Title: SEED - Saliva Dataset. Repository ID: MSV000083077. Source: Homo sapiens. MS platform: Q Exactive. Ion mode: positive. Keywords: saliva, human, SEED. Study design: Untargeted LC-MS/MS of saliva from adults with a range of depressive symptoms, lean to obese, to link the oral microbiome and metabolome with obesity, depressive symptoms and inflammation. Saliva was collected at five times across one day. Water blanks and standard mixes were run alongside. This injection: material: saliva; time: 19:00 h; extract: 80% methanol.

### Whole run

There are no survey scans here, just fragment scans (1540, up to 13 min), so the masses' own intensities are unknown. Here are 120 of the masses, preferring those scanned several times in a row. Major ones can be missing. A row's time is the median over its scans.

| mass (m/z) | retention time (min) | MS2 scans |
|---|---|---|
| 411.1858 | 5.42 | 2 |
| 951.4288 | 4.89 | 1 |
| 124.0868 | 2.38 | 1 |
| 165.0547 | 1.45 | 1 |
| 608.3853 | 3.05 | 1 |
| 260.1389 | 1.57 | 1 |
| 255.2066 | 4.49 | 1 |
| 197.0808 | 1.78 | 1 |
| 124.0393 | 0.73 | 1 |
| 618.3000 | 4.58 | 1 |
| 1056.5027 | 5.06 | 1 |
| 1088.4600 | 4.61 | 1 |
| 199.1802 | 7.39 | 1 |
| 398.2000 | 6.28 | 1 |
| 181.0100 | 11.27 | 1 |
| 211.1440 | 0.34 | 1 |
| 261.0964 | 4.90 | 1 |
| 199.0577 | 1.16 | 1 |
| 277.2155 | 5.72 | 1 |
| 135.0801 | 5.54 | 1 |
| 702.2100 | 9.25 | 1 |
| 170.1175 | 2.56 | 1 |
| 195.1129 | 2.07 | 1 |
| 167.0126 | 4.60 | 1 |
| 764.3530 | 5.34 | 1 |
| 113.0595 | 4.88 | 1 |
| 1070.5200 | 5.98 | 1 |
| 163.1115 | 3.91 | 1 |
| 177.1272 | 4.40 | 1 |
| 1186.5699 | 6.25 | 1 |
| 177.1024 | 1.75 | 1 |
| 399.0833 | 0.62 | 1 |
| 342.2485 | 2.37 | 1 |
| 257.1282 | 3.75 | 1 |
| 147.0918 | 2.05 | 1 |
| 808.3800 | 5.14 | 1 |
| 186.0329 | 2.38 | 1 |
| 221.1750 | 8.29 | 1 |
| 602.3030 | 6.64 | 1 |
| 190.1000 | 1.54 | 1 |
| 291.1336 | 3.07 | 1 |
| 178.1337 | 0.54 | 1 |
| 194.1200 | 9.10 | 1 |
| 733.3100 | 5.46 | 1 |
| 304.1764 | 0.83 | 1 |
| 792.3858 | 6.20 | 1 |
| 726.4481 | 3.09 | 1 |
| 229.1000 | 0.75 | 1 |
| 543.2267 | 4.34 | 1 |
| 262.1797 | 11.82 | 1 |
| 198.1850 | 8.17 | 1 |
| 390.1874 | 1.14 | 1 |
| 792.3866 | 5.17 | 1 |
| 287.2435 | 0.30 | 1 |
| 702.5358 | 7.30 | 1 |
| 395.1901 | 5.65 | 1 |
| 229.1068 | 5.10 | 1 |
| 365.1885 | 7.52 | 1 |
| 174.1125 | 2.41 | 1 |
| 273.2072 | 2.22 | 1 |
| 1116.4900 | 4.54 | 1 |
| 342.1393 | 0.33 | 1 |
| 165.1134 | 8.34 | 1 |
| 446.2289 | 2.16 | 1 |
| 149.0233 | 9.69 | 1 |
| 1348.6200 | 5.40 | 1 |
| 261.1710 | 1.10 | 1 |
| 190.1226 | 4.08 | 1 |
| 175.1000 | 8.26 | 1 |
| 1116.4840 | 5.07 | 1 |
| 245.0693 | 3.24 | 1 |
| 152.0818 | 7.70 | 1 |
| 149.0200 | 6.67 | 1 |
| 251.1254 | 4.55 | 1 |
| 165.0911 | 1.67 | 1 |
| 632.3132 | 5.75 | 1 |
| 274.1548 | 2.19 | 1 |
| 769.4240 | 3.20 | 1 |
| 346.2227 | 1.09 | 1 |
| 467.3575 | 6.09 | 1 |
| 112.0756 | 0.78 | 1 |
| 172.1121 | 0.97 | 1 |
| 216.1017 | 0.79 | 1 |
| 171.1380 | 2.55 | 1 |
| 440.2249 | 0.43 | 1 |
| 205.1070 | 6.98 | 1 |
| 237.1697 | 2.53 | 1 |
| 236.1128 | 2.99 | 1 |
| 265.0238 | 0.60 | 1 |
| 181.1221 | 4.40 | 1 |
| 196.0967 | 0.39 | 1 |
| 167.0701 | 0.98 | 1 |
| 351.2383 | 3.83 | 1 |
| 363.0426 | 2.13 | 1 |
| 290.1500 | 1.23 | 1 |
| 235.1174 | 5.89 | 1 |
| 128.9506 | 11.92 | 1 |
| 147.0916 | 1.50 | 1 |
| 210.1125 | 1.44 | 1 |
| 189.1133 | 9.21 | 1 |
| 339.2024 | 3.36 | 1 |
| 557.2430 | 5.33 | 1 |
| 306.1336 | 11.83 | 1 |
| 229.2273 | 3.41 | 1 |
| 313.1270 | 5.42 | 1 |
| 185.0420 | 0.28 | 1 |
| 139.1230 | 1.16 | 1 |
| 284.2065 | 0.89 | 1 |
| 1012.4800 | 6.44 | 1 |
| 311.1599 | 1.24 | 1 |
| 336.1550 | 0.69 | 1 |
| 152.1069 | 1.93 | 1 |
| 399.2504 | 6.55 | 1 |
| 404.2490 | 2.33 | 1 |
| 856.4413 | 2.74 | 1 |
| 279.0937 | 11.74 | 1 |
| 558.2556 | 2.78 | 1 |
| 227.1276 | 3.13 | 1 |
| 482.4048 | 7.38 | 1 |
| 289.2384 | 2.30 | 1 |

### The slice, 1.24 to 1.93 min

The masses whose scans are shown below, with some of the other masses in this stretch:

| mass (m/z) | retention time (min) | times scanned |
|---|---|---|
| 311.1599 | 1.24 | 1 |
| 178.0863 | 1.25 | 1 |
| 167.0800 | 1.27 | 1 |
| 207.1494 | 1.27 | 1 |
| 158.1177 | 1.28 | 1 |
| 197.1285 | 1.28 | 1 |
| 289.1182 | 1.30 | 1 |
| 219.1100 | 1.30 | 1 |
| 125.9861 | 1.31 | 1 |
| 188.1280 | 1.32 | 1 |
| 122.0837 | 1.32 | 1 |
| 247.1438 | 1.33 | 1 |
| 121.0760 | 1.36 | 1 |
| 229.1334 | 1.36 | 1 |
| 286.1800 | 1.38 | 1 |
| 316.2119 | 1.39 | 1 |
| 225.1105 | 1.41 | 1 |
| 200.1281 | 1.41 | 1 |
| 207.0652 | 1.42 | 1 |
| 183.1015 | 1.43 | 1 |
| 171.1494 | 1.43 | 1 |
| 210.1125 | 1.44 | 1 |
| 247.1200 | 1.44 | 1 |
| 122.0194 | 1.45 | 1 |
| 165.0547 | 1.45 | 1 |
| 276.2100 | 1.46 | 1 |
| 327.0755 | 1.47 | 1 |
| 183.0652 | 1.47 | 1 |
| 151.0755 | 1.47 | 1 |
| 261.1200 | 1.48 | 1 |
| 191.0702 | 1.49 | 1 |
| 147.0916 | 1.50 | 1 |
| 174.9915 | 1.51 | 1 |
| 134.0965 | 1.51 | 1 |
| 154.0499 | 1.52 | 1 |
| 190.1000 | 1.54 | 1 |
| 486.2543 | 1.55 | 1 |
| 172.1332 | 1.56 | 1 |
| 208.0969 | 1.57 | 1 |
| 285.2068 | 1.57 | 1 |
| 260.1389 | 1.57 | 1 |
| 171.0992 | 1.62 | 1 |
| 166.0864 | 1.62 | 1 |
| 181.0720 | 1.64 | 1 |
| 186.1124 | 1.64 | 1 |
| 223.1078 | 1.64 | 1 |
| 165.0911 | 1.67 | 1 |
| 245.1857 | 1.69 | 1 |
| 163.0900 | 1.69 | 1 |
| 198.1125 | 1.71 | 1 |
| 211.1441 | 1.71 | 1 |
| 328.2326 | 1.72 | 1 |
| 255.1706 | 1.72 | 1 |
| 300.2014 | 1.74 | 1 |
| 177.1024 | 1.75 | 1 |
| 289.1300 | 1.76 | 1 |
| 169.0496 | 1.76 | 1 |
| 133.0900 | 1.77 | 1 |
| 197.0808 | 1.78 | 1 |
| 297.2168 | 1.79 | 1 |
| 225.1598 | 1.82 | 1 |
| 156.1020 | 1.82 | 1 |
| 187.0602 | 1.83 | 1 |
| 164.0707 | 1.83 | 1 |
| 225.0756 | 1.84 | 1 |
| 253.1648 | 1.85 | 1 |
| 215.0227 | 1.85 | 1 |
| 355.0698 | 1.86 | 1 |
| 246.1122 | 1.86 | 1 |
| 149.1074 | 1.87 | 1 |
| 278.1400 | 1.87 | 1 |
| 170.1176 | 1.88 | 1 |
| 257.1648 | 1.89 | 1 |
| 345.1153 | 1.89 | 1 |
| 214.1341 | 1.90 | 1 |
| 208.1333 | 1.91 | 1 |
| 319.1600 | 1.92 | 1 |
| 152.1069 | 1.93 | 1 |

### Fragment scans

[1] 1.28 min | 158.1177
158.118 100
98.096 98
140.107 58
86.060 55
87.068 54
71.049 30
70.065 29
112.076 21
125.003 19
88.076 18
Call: Likely formula C8H15NO2 ([M+H]+, ion C8H16NO2+).
Assigned peaks:
70.065 C4H8N+
71.049 C4H7O+
86.060 C4H8NO+
88.076 C4H10NO+
98.096 C6H12N+
112.076 C6H10NO+
140.107 C8H14NO+
158.118 C8H16NO2+ (precursor)

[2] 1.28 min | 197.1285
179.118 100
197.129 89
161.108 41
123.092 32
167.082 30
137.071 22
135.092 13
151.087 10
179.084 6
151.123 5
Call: Composition C10H17N2O2+; not identified further.
Assigned peaks:
123.092 C7H11N2+
135.092 C8H11N2+
137.071 C7H9N2O+
151.087 C8H11N2O+
151.123 C9H15N2+
161.108 C10H13N2+
167.082 C8H11N2O2+
179.118 C10H15N2O+
197.129 C10H17N2O2+ (precursor)

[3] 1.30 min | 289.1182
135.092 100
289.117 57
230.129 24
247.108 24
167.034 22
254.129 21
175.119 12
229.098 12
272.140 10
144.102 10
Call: Best ion formula, uncertain: C15H17N2O4+.
Assigned peaks:
135.092 C8H11N2+
167.034 C8H7O4+
229.098 C13H13N2O2+
247.108 C13H15N2O3+
289.117 C15H17N2O4+ (precursor)

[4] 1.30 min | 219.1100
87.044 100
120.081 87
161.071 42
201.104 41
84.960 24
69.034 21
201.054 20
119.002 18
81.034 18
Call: Low-mass fragments fit 120.081 C8H10N+, 87.044 C4H7O2+, 81.034 C5H5O+, 69.034 C4H5O+.

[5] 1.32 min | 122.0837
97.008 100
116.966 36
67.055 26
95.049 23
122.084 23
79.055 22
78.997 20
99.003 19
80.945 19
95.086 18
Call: Low-mass fragments fit 79.055 C6H7+, 67.055 C5H7+.

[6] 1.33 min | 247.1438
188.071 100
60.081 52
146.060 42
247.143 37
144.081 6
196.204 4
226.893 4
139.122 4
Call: Composition C14H19N2O2+; not identified further.
Assigned peaks:
60.081 C3H10N+
144.081 C10H10N+
146.060 C9H8NO+
188.071 C11H10NO2+
247.143 C14H19N2O2+ (precursor)

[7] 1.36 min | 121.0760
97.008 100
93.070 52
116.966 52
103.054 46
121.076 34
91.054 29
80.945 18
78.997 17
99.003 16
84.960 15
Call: Likely formula C7H8N2 ([M+H]+, ion C7H9N2+).

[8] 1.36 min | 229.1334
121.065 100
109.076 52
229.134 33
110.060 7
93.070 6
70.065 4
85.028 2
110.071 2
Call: Likely formula C14H16N2O ([M+H]+, ion C14H17N2O+).
Ranked candidates for C14H16N2O [M+H]+:
4-[2-(pyridin-2-ylmethylamino)ethyl]phenol, Oc1ccc(CCNCc2ccccn2)cc1: 0.25
something else: 0.75
Assigned peaks:
93.070 C7H9+
109.076 C6H9N2+
110.060 C6H8NO+
121.065 C8H9O+
229.134 C14H17N2O+ (precursor)

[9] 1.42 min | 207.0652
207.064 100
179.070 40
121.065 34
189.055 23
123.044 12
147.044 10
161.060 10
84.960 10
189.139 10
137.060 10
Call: Composition C11H11O4+; not identified further.
Assigned peaks:
121.065 C8H9O+
123.044 C7H7O2+
137.060 C8H9O2+
147.044 C9H7O2+
161.060 C10H9O2+
179.070 C10H11O3+
189.055 C11H9O3+
207.064 C11H11O4+ (precursor)

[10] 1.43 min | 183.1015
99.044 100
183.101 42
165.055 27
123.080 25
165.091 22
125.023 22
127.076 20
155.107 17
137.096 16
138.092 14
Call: Likely formula C10H14O3 ([M+H]+, ion C10H15O3+).
Assigned peaks:
99.044 C5H7O2+
123.080 C8H11O+
125.023 C6H5O3+
127.076 C7H11O2+
137.096 C9H13O+
155.107 C9H15O2+
165.091 C10H13O2+
183.101 C10H15O3+ (precursor)

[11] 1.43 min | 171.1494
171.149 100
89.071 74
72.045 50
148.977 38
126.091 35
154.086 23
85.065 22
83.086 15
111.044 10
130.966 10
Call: Likely formula C9H18N2O ([M+H]+, ion C9H19N2O+).
Ranked candidates for C9H18N2O [M+H]+:
3-Cyclohexyl-1,1-dimethylurea, CN(C)C(=O)NC1CCCCC1: 0.31
something else: 0.69
Assigned peaks:
72.045 C3H6NO+
83.086 C6H11+
85.065 C5H9O+
89.071 C3H9N2O+
126.091 C7H12NO+
171.149 C9H19N2O+ (precursor)

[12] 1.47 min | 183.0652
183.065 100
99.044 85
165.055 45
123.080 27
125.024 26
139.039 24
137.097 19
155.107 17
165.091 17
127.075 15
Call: Composition C9H11O4+; not identified further.
Assigned peaks:
99.044 C5H7O2+
125.024 C6H5O3+
127.075 C7H11O2+
139.039 C7H7O3+
165.055 C9H9O3+
183.065 C9H11O4+ (precursor)

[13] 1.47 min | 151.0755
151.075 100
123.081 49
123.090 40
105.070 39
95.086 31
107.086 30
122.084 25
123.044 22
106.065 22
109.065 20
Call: Composition C9H11O2+; not identified further.
Assigned peaks:
95.086 C7H11+
105.070 C8H9+
107.086 C8H11+
109.065 C7H9O+
123.044 C7H7O2+
123.081 C8H11O+
151.075 C9H11O2+ (precursor)

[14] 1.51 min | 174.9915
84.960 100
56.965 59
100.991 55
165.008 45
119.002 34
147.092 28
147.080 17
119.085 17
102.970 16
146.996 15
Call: Likely calcium adduct ion: CaC4H7O5+.

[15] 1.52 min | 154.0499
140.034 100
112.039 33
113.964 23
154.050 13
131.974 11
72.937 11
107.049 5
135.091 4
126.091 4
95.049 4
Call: Likely formula C7H7NO3 ([M+H]+, ion C7H8NO3+).
Ranked candidates for C7H7NO3 [M+H]+:
methyl 3-hydroxypyridine-2-carboxylate, COC(=O)c1ncccc1O: 0.09
methyl 5-hydroxypyridine-2-carboxylate, COC(=O)c1ccc(O)cn1: 0.06
methyl 4-methylidene-5-oxo-1H-pyrrole-2-carboxylate, C=C1C=C(C(=O)OC)NC1=O: 0.03
something else: 0.82
Assigned peaks:
112.039 C5H6NO2+
140.034 C6H6NO3+
154.050 C7H8NO3+ (precursor)

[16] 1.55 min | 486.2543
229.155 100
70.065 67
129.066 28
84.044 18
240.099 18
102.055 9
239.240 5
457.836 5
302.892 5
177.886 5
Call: Likely formula C21H35N5O8 ([M+H]+, ion C21H36N5O8+).
Ranked candidates for C21H35N5O8 [M+H]+:
CC(C)CC(NC(=O)C1CCCN1C(=O)C(CCC(N)=O)NC(=O)C(N)CCC(=O)O)C(=O)O (in silico): 0.06
CCC(C)C(NC(=O)C1CCCN1C(=O)C(CCC(N)=O)NC(=O)C(N)CCC(=O)O)C(=O)O (in silico): 0.05
something else: 0.89
Assigned peaks:
70.065 C4H8N+
84.044 C4H6NO+
102.055 C4H8NO2+
129.066 C5H9N2O2+
229.155 C11H21N2O3+
240.099 C10H14N3O4+

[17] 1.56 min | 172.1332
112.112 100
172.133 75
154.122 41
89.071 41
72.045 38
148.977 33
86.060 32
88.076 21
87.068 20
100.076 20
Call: Likely formula C9H17NO2 ([M+H]+, ion C9H18NO2+).
Assigned peaks:
72.045 C3H6NO+
86.060 C4H8NO+
88.076 C4H10NO+
100.076 C5H10NO+
112.112 C7H14N+
154.122 C9H16NO+
172.133 C9H18NO2+ (precursor)

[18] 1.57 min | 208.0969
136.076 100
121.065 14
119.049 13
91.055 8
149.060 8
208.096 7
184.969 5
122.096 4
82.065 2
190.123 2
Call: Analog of 3-Hydroxyphenylalanine (NC(Cc1cccc(O)c1)C(=O)O); mass difference +26.0157, +C2H2. 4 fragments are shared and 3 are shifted. So [M+H]+ of C11H13NO3. Probably C2H2 more (two carbons and a double bond); the site is not known. The link is tentative.
Assigned peaks:
91.055 C7H7+
119.049 C8H7O+
121.065 C8H9O+
136.076 C8H10NO+
149.060 C9H9O2+
208.096 C11H14NO3+ (precursor)

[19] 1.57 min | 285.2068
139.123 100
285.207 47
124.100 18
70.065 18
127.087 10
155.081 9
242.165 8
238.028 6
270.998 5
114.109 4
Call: Best ion formula, uncertain: C17H25N4+.
Assigned peaks:
70.065 C4H8N+
139.123 C8H15N2+
242.165 C15H20N3+
285.207 C17H25N4+ (precursor)

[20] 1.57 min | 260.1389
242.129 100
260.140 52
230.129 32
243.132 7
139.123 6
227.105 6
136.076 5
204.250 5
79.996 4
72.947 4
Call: Likely formula C14H17N3O2 ([M+H]+, ion C14H18N3O2+).
Assigned peaks:
136.076 C8H10NO+
139.123 C8H15N2+
230.129 C13H16N3O+
242.129 C14H16N3O+
260.140 C14H18N3O2+ (precursor)

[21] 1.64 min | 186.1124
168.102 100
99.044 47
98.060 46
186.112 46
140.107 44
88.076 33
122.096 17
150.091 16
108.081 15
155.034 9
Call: Likely formula C9H15NO3 ([M+H]+, ion C9H16NO3+).
Assigned peaks:
88.076 C4H10NO+
98.060 C5H8NO+
99.044 C5H7O2+
108.081 C7H10N+
122.096 C8H12N+
140.107 C8H14NO+
150.091 C9H12NO+
168.102 C9H14NO2+
186.112 C9H16NO3+ (precursor)

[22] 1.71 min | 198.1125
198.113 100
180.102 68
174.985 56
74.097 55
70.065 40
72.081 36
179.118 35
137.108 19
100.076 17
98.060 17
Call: Composition C10H16NO3+; not identified further.
Ranked candidates for C10H15NO3 [M+H]+:
Desglymidodrine, COc1ccc(OC)c(C(O)CN)c1: 0.10
something else: 0.90
Assigned peaks:
70.065 C4H8N+
72.081 C4H10N+
74.097 C4H12N+
98.060 C5H8NO+
100.076 C5H10NO+
180.102 C10H14NO2+
198.113 C10H16NO3+ (precursor)

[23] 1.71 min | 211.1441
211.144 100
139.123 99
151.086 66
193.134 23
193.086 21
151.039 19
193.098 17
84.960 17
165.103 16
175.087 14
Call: Composition C11H19N2O2+; not identified further.
Assigned peaks:
139.123 C8H15N2+
151.086 C8H11N2O+
165.103 C9H13N2O+
193.134 C11H17N2O+
211.144 C11H19N2O2+ (precursor)

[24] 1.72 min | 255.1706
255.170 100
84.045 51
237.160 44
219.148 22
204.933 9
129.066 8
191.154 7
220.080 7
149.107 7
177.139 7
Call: Best ion formula, uncertain: C13H23N2O3+.
Assigned peaks:
84.045 C4H6NO+
129.066 C5H9N2O2+
149.107 C9H13N2+
177.139 C11H17N2+
191.154 C12H19N2+
219.148 C13H19N2O+
237.160 C13H21N2O2+
255.170 C13H23N2O3+ (precursor)

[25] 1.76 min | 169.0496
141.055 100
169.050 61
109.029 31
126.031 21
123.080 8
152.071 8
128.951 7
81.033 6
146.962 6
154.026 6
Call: Likely formula C8H8O4 ([M+H]+, ion C8H9O4+).
Assigned peaks:
81.033 C5H5O+
109.029 C6H5O2+
126.031 C6H6O3+•
141.055 C7H9O3+
169.050 C8H9O4+ (precursor)

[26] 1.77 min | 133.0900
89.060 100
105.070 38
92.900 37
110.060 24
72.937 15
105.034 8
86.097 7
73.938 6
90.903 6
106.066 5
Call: Low-mass fragments fit 105.070 C8H9+.

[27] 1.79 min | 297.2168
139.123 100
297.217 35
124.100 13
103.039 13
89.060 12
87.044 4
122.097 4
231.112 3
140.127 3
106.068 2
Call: Best formula C16H28N2O3 as [M+H]+; not identified further.
Assigned peaks:
103.039 C4H7O3+
139.123 C8H15N2+
297.217 C16H29N2O3+ (precursor)

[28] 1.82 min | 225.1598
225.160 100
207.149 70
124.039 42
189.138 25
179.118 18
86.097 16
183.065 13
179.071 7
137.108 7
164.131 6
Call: Best ion formula, uncertain: C12H21N2O2+.
Assigned peaks:
86.097 C5H12N+
124.039 C6H6NO2+
137.108 C8H13N2+
179.118 C10H15N2O+
189.138 C12H17N2+
207.149 C12H19N2O+
225.160 C12H21N2O2+ (precursor)

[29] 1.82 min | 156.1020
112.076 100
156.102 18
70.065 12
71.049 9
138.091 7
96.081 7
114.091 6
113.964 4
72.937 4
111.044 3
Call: Composition C8H14NO2+; not identified further.
Assigned peaks:
70.065 C4H8N+
71.049 C4H7O+
96.081 C6H10N+
112.076 C6H10NO+
114.091 C6H12NO+
138.091 C8H12NO+
156.102 C8H14NO2+ (precursor)

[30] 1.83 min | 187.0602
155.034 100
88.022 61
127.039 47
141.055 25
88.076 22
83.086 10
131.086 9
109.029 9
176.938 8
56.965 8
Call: Likely formula C8H10O5 ([M+H]+, ion C8H11O5+).
Ranked candidates for C8H10O5 [M+H]+:
dimethyl (2Z,4E)-2-hydroxyhexa-2,4-dienedioate, COC(=O)C=CC=C(O)C(=O)OC: 0.07
4R-Talactone B, COC(=O)CC1=C(O)C(=O)OC1C: 0.03
something else: 0.90
Assigned peaks:
109.029 C6H5O2+
127.039 C6H7O3+
141.055 C7H9O3+
155.034 C7H7O4+

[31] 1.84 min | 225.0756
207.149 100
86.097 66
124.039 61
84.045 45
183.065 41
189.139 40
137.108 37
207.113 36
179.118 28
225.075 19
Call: Neutral losses: C2H2O to 183.065. Low-mass fragments fit 84.045 C4H6NO+.

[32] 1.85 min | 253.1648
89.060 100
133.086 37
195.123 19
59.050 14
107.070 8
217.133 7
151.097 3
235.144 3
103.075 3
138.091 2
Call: Level 3: related to the [M+H]+ ion of Tetraethyleneglycol monobutyl ether, CCCCOCCOCCOCCOCCO, with +O -CH2 (+1.9793 Da). 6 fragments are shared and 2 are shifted. Likely C11H24O6, observed as [M+H]+. Treat the relationship as a lead only.
Assigned peaks:
59.050 C3H7O+
89.060 C4H9O2+
103.075 C5H11O2+
107.070 C4H11O3+
133.086 C6H13O3+
151.097 C6H15O4+
195.123 C8H19O5+

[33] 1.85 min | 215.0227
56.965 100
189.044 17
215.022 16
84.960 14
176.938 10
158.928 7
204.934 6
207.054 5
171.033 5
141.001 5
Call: Reads as inorganic or metal-containing ion.

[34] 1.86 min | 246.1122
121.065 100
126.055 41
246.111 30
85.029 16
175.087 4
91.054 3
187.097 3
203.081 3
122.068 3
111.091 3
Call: Composition C14H16NO3+; not identified further.
Assigned peaks:
85.029 C4H5O2+
121.065 C8H9O+
126.055 C6H8NO2+
246.111 C14H16NO3+ (precursor)

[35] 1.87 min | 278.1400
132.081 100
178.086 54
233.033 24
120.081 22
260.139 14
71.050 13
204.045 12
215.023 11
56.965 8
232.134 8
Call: Low-mass fragments fit 132.081 C9H10N+, 120.081 C8H10N+, 71.050 C4H7O+.

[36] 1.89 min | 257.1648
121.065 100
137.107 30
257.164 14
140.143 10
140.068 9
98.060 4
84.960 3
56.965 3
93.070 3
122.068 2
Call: Composition C16H21N2O+; not identified further.
Assigned peaks:
121.065 C8H9O+
137.107 C8H13N2+
257.164 C16H21N2O+ (precursor)

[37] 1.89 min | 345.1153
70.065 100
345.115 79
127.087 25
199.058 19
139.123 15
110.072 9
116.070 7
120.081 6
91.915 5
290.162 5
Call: Neutral losses: C6H10O4 to 199.058. Low-mass fragments fit 139.123 C8H15N2+, 127.087 C6H11N2O+, 120.081 C8H10N+, 116.070 C5H10NO2+, 70.065 C4H8N+. Formula candidates: C11H17N6O7+, score 0.09.

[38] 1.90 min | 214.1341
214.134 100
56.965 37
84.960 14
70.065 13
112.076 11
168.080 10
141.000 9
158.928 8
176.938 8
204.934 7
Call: Low-mass fragments fit 70.065 C4H8N+.

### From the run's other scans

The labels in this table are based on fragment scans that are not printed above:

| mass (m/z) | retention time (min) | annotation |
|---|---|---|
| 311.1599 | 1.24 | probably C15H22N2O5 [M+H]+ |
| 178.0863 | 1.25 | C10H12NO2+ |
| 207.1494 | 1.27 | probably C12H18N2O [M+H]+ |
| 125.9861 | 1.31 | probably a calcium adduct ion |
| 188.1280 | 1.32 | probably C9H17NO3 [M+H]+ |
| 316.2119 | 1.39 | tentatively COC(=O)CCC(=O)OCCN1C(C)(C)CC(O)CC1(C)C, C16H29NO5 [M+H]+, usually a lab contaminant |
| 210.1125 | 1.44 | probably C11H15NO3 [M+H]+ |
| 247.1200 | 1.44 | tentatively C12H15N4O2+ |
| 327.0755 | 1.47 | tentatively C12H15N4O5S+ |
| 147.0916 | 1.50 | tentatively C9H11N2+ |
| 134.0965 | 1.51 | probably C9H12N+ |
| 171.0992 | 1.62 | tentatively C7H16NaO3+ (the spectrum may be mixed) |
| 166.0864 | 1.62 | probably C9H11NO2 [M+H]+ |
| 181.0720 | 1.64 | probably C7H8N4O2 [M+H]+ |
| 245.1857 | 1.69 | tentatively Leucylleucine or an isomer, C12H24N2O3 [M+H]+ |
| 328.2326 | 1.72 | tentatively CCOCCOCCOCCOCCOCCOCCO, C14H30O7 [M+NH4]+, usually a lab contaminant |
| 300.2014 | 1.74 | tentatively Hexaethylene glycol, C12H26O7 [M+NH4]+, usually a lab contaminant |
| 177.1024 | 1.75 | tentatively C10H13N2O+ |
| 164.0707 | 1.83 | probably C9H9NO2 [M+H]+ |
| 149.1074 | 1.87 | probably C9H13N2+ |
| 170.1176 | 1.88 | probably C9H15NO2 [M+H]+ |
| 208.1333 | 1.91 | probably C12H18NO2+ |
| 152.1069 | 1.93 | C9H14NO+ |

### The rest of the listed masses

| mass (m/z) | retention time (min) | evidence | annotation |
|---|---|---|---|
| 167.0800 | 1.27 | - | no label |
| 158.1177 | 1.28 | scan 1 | probably C8H15NO2 [M+H]+ |
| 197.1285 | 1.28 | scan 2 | C10H17N2O2+ |
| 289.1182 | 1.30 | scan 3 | tentatively C15H17N2O4+ |
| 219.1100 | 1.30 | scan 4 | no label |
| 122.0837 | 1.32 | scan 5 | no label |
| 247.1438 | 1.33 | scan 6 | C14H19N2O2+ |
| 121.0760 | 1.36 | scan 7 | probably C7H8N2 [M+H]+ |
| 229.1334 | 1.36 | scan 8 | probably C14H16N2O [M+H]+ |
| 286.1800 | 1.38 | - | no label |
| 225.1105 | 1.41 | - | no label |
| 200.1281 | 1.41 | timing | probably [M+NH4]+ of the molecule that gives 183.1015 (C10H14O3) |
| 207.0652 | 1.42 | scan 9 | C11H11O4+ |
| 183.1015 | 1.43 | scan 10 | probably C10H14O3 [M+H]+ |
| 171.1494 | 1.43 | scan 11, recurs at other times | probably C9H18N2O [M+H]+ (perhaps background, or a peak's tail) |
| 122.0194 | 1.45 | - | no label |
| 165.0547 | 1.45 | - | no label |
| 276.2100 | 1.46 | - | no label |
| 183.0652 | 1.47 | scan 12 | C9H11O4+ |
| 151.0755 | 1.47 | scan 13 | C9H11O2+ |
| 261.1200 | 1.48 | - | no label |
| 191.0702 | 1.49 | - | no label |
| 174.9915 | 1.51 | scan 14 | probably a calcium adduct ion |
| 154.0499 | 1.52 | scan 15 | probably C7H7NO3 [M+H]+ |
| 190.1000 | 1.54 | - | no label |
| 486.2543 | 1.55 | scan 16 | probably C21H35N5O8 [M+H]+ |
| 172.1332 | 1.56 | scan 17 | probably C9H17NO2 [M+H]+ |
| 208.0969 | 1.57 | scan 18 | probably C11H13NO3 [M+H]+ |
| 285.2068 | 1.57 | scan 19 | tentatively C17H25N4+ |
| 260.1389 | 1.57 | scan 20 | probably C14H17N3O2 [M+H]+ |
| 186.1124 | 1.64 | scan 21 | probably C9H15NO3 [M+H]+ |
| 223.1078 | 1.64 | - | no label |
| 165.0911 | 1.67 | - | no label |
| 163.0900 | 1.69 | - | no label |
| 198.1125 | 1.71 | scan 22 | C10H16NO3+ |
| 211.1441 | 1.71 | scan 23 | C11H19N2O2+ |
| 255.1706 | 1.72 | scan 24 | tentatively C13H23N2O3+ |
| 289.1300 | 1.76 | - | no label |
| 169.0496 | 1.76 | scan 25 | probably C8H8O4 [M+H]+ |
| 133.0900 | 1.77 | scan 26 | no label |
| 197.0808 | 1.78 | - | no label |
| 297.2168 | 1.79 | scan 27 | probably C16H28N2O3 [M+H]+ |
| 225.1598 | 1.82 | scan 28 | tentatively C12H21N2O2+ |
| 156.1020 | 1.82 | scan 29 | C8H14NO2+ |
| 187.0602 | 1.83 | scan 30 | probably C8H10O5 [M+H]+ |
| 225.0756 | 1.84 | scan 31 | no label |
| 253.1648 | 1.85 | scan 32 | probably C11H24O6 [M+H]+ |
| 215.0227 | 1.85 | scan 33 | probably an inorganic or metal-containing ion |
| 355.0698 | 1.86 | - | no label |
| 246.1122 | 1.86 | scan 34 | C14H16NO3+ |
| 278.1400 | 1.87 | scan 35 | no label |
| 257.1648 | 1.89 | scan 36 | C16H21N2O+ |
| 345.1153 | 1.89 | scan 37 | no label |
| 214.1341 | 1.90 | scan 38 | no label |
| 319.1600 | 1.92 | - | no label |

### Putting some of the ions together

- At 1.43 min, 2 masses probably come from one molecule, C10H14O3: 183.1015 [M+H]+ and 200.1281 [M+NH4]+.